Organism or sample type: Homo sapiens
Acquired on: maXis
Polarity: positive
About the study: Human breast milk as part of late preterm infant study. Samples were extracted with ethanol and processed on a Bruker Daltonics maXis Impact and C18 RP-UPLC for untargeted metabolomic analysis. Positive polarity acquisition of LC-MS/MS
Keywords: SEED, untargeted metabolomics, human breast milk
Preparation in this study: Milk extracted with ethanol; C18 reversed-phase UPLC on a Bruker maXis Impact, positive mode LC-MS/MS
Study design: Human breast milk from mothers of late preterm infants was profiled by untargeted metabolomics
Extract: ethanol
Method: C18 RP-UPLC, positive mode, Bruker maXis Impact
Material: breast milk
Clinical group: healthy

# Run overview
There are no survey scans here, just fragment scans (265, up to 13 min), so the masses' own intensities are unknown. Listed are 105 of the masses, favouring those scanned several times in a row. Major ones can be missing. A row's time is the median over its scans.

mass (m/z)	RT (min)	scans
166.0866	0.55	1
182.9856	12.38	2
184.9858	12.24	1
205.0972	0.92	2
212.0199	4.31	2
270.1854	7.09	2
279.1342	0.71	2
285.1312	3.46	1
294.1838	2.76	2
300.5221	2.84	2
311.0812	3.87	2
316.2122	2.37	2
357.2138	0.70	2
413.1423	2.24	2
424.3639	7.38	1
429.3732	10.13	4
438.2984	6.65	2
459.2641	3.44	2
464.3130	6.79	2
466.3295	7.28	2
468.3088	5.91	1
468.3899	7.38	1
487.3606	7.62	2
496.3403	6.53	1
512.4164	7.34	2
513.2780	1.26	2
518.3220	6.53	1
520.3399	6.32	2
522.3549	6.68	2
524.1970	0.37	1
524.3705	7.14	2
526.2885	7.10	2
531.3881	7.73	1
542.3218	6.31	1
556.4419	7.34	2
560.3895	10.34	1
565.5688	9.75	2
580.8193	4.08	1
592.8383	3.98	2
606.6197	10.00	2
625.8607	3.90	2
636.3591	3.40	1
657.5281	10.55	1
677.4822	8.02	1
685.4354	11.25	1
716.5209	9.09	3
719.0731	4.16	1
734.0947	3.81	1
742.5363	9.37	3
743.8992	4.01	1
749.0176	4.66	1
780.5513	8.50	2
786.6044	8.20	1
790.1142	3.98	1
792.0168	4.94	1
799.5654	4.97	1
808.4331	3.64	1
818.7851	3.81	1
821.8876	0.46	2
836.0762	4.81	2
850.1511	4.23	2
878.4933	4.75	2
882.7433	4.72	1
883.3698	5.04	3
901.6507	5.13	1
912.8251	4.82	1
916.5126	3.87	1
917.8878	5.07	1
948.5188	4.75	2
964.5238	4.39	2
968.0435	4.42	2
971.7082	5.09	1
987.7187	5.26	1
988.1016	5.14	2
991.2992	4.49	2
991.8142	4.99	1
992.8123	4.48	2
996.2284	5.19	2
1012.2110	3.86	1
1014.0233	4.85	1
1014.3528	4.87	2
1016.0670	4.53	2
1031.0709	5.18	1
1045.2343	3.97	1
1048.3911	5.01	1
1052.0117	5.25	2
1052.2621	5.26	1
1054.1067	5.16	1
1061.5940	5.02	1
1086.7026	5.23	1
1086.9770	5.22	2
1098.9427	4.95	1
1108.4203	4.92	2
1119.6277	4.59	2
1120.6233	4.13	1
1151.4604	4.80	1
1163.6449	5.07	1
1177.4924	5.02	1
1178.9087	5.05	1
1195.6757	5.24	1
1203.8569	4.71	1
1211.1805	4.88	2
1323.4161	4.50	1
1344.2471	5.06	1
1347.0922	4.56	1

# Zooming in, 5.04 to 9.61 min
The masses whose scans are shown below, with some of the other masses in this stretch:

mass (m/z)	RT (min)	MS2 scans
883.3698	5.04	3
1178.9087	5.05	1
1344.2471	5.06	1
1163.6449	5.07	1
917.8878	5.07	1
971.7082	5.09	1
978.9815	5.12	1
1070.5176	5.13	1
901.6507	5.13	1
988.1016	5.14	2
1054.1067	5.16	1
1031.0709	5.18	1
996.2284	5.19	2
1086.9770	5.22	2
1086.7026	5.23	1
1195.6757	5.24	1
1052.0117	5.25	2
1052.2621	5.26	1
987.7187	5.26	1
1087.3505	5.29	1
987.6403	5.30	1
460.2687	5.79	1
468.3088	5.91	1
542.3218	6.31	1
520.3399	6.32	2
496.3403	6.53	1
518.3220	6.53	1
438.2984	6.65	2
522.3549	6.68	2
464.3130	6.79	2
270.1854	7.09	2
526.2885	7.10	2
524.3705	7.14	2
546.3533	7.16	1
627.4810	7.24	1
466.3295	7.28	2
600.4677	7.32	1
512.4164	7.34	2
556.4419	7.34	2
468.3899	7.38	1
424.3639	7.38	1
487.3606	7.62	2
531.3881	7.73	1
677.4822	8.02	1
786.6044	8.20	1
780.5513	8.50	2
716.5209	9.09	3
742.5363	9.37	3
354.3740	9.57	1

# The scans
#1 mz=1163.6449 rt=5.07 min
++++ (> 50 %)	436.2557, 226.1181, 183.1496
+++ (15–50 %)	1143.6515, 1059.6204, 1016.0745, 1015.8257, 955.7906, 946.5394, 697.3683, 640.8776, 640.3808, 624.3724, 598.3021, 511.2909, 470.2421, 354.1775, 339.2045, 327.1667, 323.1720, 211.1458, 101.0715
By mass alone: 101.0715 C4H9N2O+. Formula: undetermined. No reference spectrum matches.

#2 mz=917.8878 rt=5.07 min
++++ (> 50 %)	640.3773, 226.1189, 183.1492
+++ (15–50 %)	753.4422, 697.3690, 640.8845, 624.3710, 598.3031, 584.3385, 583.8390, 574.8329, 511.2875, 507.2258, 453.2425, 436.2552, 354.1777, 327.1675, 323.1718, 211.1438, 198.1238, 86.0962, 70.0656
By mass alone: 86.0962 C5H12N+, 70.0656 C4H8N+. Formula: undetermined. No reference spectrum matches.

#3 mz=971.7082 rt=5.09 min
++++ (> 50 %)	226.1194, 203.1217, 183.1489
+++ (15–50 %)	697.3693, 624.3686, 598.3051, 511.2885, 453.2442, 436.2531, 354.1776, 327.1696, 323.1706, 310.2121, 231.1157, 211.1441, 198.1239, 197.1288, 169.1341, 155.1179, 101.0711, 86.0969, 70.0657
By mass alone: 169.1341 C9H17N2O+, 155.1179 C8H15N2O+, 101.0711 C4H9N2O+, 86.0969 C5H12N+. Formula: undetermined. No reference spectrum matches.

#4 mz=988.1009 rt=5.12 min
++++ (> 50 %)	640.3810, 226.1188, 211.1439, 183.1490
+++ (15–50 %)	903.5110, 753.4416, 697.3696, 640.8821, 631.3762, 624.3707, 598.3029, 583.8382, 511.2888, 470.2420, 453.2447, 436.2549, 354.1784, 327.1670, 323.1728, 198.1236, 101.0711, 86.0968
By mass alone: 101.0711 C4H9N2O+, 86.0968 C5H12N+. Formula: undetermined. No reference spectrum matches.

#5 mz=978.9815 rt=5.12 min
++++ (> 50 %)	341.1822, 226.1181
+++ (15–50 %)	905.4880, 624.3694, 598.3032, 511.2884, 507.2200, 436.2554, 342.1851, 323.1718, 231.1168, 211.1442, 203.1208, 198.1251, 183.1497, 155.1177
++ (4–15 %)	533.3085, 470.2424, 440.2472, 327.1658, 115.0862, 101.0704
By mass alone: 155.1177 C8H15N2O+. Formula: undetermined. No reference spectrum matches.

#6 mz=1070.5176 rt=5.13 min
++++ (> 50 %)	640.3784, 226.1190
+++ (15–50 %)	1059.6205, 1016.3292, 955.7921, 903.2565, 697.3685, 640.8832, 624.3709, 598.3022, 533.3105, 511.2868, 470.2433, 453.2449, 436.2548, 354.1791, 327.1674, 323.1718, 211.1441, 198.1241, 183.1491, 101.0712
By mass alone: 101.0712 C4H9N2O+. Formula: undetermined. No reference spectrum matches.

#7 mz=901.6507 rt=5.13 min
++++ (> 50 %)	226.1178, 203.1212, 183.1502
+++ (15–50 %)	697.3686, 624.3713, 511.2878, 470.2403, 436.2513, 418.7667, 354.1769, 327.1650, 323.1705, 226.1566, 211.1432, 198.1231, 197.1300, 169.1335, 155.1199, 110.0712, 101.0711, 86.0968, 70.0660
By mass alone: 169.1335 C9H17N2O+, 110.0712 C5H8N3+, 101.0711 C4H9N2O+, 86.0968 C5H12N+. Formula: undetermined. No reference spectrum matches.

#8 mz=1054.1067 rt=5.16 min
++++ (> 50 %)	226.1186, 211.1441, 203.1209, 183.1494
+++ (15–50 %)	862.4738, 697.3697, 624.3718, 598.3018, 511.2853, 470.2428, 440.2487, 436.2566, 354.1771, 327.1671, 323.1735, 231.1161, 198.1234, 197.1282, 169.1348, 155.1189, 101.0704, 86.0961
By mass alone: 86.0961 C5H12N+. Formula: undetermined. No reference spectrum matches.

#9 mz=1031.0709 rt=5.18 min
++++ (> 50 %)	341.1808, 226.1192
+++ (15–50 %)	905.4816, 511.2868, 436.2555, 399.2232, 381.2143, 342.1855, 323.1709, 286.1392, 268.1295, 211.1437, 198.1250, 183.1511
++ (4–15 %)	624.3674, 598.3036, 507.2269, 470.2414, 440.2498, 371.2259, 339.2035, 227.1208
Formula: undetermined. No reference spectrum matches.

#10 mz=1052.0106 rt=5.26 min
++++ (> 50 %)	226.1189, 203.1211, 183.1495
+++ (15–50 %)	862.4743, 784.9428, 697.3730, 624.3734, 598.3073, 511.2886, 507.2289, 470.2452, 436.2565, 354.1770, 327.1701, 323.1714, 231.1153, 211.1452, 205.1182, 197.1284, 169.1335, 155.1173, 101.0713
By mass alone: 169.1335 C9H17N2O+, 101.0713 C4H9N2O+. Formula: undetermined. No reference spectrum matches.

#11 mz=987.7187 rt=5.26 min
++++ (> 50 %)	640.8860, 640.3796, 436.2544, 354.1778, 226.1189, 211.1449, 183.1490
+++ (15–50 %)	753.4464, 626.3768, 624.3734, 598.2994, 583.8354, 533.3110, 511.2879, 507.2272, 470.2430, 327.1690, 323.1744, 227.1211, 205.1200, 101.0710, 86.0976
By mass alone: 101.0710 C4H9N2O+. Formula: undetermined. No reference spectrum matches.

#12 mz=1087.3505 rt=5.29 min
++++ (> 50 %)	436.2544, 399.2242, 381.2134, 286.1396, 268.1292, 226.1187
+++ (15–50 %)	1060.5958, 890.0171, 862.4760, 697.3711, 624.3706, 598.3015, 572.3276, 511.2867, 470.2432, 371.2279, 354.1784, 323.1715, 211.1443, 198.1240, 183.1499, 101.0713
By mass alone: 101.0713 C4H9N2O+. Formula: undetermined. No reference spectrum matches.

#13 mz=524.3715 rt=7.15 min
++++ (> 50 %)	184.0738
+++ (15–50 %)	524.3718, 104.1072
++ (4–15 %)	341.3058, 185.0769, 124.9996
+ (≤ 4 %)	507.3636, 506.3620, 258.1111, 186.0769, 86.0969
Fragment formulas: 341.3058 C21H41O3+, 184.0738 C5H15NO4P+, 124.9996 C2H6O4P+, 104.1072 C5H14NO+. lysophosphatidylcholine; LPC 18:0; C26H54NO7P; [M+H]+.

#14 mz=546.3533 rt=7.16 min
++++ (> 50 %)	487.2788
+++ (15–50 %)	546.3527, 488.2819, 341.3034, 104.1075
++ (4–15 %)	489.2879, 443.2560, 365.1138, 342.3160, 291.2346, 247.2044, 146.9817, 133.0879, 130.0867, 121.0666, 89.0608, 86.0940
Elutes with scan 13, and together they fit one molecule, C26H54NO7P, as [M+H]+ there and [M+Na]+ here. Assigned ions: 487.2788 C23H45NaO7P+, 104.1075 C5H14NO+. A weak lead: LPC 18:0, C26H54NO7P, [M+Na]+. (p = 0.53)

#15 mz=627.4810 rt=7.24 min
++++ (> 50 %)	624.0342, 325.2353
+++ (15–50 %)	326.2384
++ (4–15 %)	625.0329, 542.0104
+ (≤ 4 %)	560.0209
Ion formula C34H68NaO8+; adduct and structure open. Much of the strong signal is not assigned to this ion.

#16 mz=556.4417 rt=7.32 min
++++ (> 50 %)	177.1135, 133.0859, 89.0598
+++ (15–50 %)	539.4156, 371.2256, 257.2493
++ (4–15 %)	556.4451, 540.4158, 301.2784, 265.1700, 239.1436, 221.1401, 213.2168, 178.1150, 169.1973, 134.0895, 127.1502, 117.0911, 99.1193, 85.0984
Precursor loses NH3 to 539.4156. Likely formula C28H58O9 ([M+NH4]+, ion C28H62NO9+). (p = 0.91). Likely class: Organooxygen compounds. A better scan would help confirm this.
Candidates for C28H58O9 [M+NH4]+, with the chance of each:
0.46 Octaethylene glycol monododecyl ether, CCCCCCCCCCCCOCCOCCOCCOCCOCCOCCOCCOCCO
0.03 CCCCCCCCCCC(C)OCCOCCOCCOCCOCCOCCOCCOCCO (in silico)
0.51 none of these

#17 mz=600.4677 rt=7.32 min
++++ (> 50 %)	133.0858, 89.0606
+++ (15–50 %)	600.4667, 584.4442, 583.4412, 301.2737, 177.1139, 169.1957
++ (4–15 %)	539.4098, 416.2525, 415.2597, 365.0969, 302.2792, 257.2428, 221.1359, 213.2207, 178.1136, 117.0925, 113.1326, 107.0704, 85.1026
Precursor loses NH3 to 583.4412. Peaks explained: 583.4412 C30H63O10+, 133.0858 C6H13O3+, 89.0606 C4H9O2+. [M+NH4]+ of C30H62O10; a weak lead is Polidocanol, CCCCCCCCCCCCOCCOCCOCCOCCOCCOCCOCCOCCOCCO or something close to it. (p = 0.57)

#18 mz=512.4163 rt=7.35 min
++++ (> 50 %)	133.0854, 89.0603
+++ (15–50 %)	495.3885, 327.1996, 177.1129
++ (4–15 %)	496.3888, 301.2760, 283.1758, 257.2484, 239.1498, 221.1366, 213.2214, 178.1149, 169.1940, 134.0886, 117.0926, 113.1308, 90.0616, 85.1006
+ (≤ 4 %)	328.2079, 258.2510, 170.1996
Assigned ions: 495.3885 C26H55O8+, 213.2214 C14H29O+, 177.1129 C8H17O4+, 133.0854 C6H13O3+, 89.0603 C4H9O2+, 85.1006 C6H13+. [M+NH4]+ of C26H54O8; a weak lead is Dodecylheptaglycol, CCCCCCCCCCCCOCCOCCOCCOCCOCCOCCOCCO or something close to it. (p = 0.68)

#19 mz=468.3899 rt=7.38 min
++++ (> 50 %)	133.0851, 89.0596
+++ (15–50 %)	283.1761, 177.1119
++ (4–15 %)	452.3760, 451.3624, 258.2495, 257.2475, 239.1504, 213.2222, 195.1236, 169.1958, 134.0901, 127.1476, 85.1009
Assigned product ions: 451.3624 C24H51O7+, 283.1761 C12H27O7+, 195.1236 C8H19O5+, 169.1958 C12H25+, 127.1476 C9H19+, 85.1009 C6H13+. Likely formula C24H50O7 ([M+NH4]+, ion C24H54NO7+). (p = 0.82). Likely class: Organooxygen compounds.
Candidates for C24H50O7 [M+NH4]+, with the chance of each:
0.38 Hexaethylene glycol monododecyl ether, CCCCCCCCCCCCOCCOCCOCCOCCOCCOCCO
0.05 CCCCCCCCCCC(C)OCCOCCOCCOCCOCCOCCO (in silico)
0.57 none of these

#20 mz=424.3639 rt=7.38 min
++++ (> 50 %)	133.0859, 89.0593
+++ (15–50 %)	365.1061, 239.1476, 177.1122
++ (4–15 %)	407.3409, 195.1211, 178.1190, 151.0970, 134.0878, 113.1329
Fragment formulas: 151.0970 C6H15O4+, 113.1329 C8H17+. [M+NH4]+ of C22H46O6; a weak lead is Laureth-5, CCCCCCCCCCCCOCCOCCOCCOCCOCCO or something close to it. (p = 0.66)

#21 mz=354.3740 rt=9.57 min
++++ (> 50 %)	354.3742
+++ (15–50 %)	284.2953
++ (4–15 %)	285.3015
[M+H]+ of C23H47NO: amylamine-C18:0, CCCCCCCCCCCCCCCCCC(=O)NCCCCC, or an isomer much like it. A better scan would help confirm this. (p = 0.92)

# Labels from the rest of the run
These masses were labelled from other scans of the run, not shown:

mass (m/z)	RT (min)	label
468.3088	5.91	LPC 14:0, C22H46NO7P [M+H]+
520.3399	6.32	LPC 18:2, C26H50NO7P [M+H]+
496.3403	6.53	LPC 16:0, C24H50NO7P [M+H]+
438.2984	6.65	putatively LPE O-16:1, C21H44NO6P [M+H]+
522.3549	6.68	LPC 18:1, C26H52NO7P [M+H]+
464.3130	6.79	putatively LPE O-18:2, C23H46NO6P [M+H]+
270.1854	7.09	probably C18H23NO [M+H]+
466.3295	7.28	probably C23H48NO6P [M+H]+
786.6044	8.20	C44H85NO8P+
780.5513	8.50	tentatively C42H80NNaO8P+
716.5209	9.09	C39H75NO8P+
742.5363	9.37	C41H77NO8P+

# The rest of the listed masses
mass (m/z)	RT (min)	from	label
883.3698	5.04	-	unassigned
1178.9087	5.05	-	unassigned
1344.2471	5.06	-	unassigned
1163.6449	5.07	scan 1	unassigned
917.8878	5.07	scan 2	unassigned
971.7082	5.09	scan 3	unassigned
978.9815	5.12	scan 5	unassigned
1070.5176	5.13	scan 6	unassigned
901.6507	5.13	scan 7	unassigned
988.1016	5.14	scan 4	unassigned
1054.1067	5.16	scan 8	unassigned
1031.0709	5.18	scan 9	unassigned
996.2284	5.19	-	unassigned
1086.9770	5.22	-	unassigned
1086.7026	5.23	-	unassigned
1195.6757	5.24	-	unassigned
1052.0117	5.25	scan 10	unassigned
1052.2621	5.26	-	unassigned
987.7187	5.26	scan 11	unassigned
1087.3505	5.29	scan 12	unassigned
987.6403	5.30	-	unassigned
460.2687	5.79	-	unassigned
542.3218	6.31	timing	probably [M+Na]+ of the molecule that gives 520.3399 (LPC 18:2)
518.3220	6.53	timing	probably [M+Na]+ of the molecule that gives 496.3403 (LPC 16:0)
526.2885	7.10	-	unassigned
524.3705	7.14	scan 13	LPC 18:0, C26H54NO7P [M+H]+
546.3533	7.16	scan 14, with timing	probably [M+Na]+ of the molecule that gives 524.3705 (LPC 18:0)
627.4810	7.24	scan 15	probably C34H68NaO8+ (the spectrum may be mixed)
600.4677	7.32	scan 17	tentatively Polidocanol or an isomer, C30H62O10 [M+NH4]+, usually a lab contaminant
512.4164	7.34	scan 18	tentatively Dodecylheptaglycol or an isomer, C26H54O8 [M+NH4]+, usually a lab contaminant
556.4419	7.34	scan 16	probably C28H58O9 [M+NH4]+, in a PEG-type series, so probably a contaminant
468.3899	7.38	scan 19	probably C24H50O7 [M+NH4]+, in a PEG-type series, so probably a contaminant
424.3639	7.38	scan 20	tentatively Laureth-5 or an isomer, C22H46O6 [M+NH4]+, usually a lab contaminant
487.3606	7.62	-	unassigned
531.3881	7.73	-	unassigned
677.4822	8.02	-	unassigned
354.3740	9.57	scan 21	likely amylamine-C18:0 or an isomer, C23H47NO [M+H]+

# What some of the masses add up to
- At 6.32 min, 2 masses probably come from one molecule, LPC 18:2 (C26H50NO7P): 520.3399 [M+H]+ and 542.3218 [M+Na]+.
- At 6.53 min, 2 masses probably come from one molecule, LPC 16:0 (C24H50NO7P): 496.3403 [M+H]+ and 518.3220 [M+Na]+.
- At 7.14 min, 2 masses probably come from one molecule, LPC 18:0 (C26H54NO7P): 524.3705 [M+H]+ and 546.3533 [M+Na]+.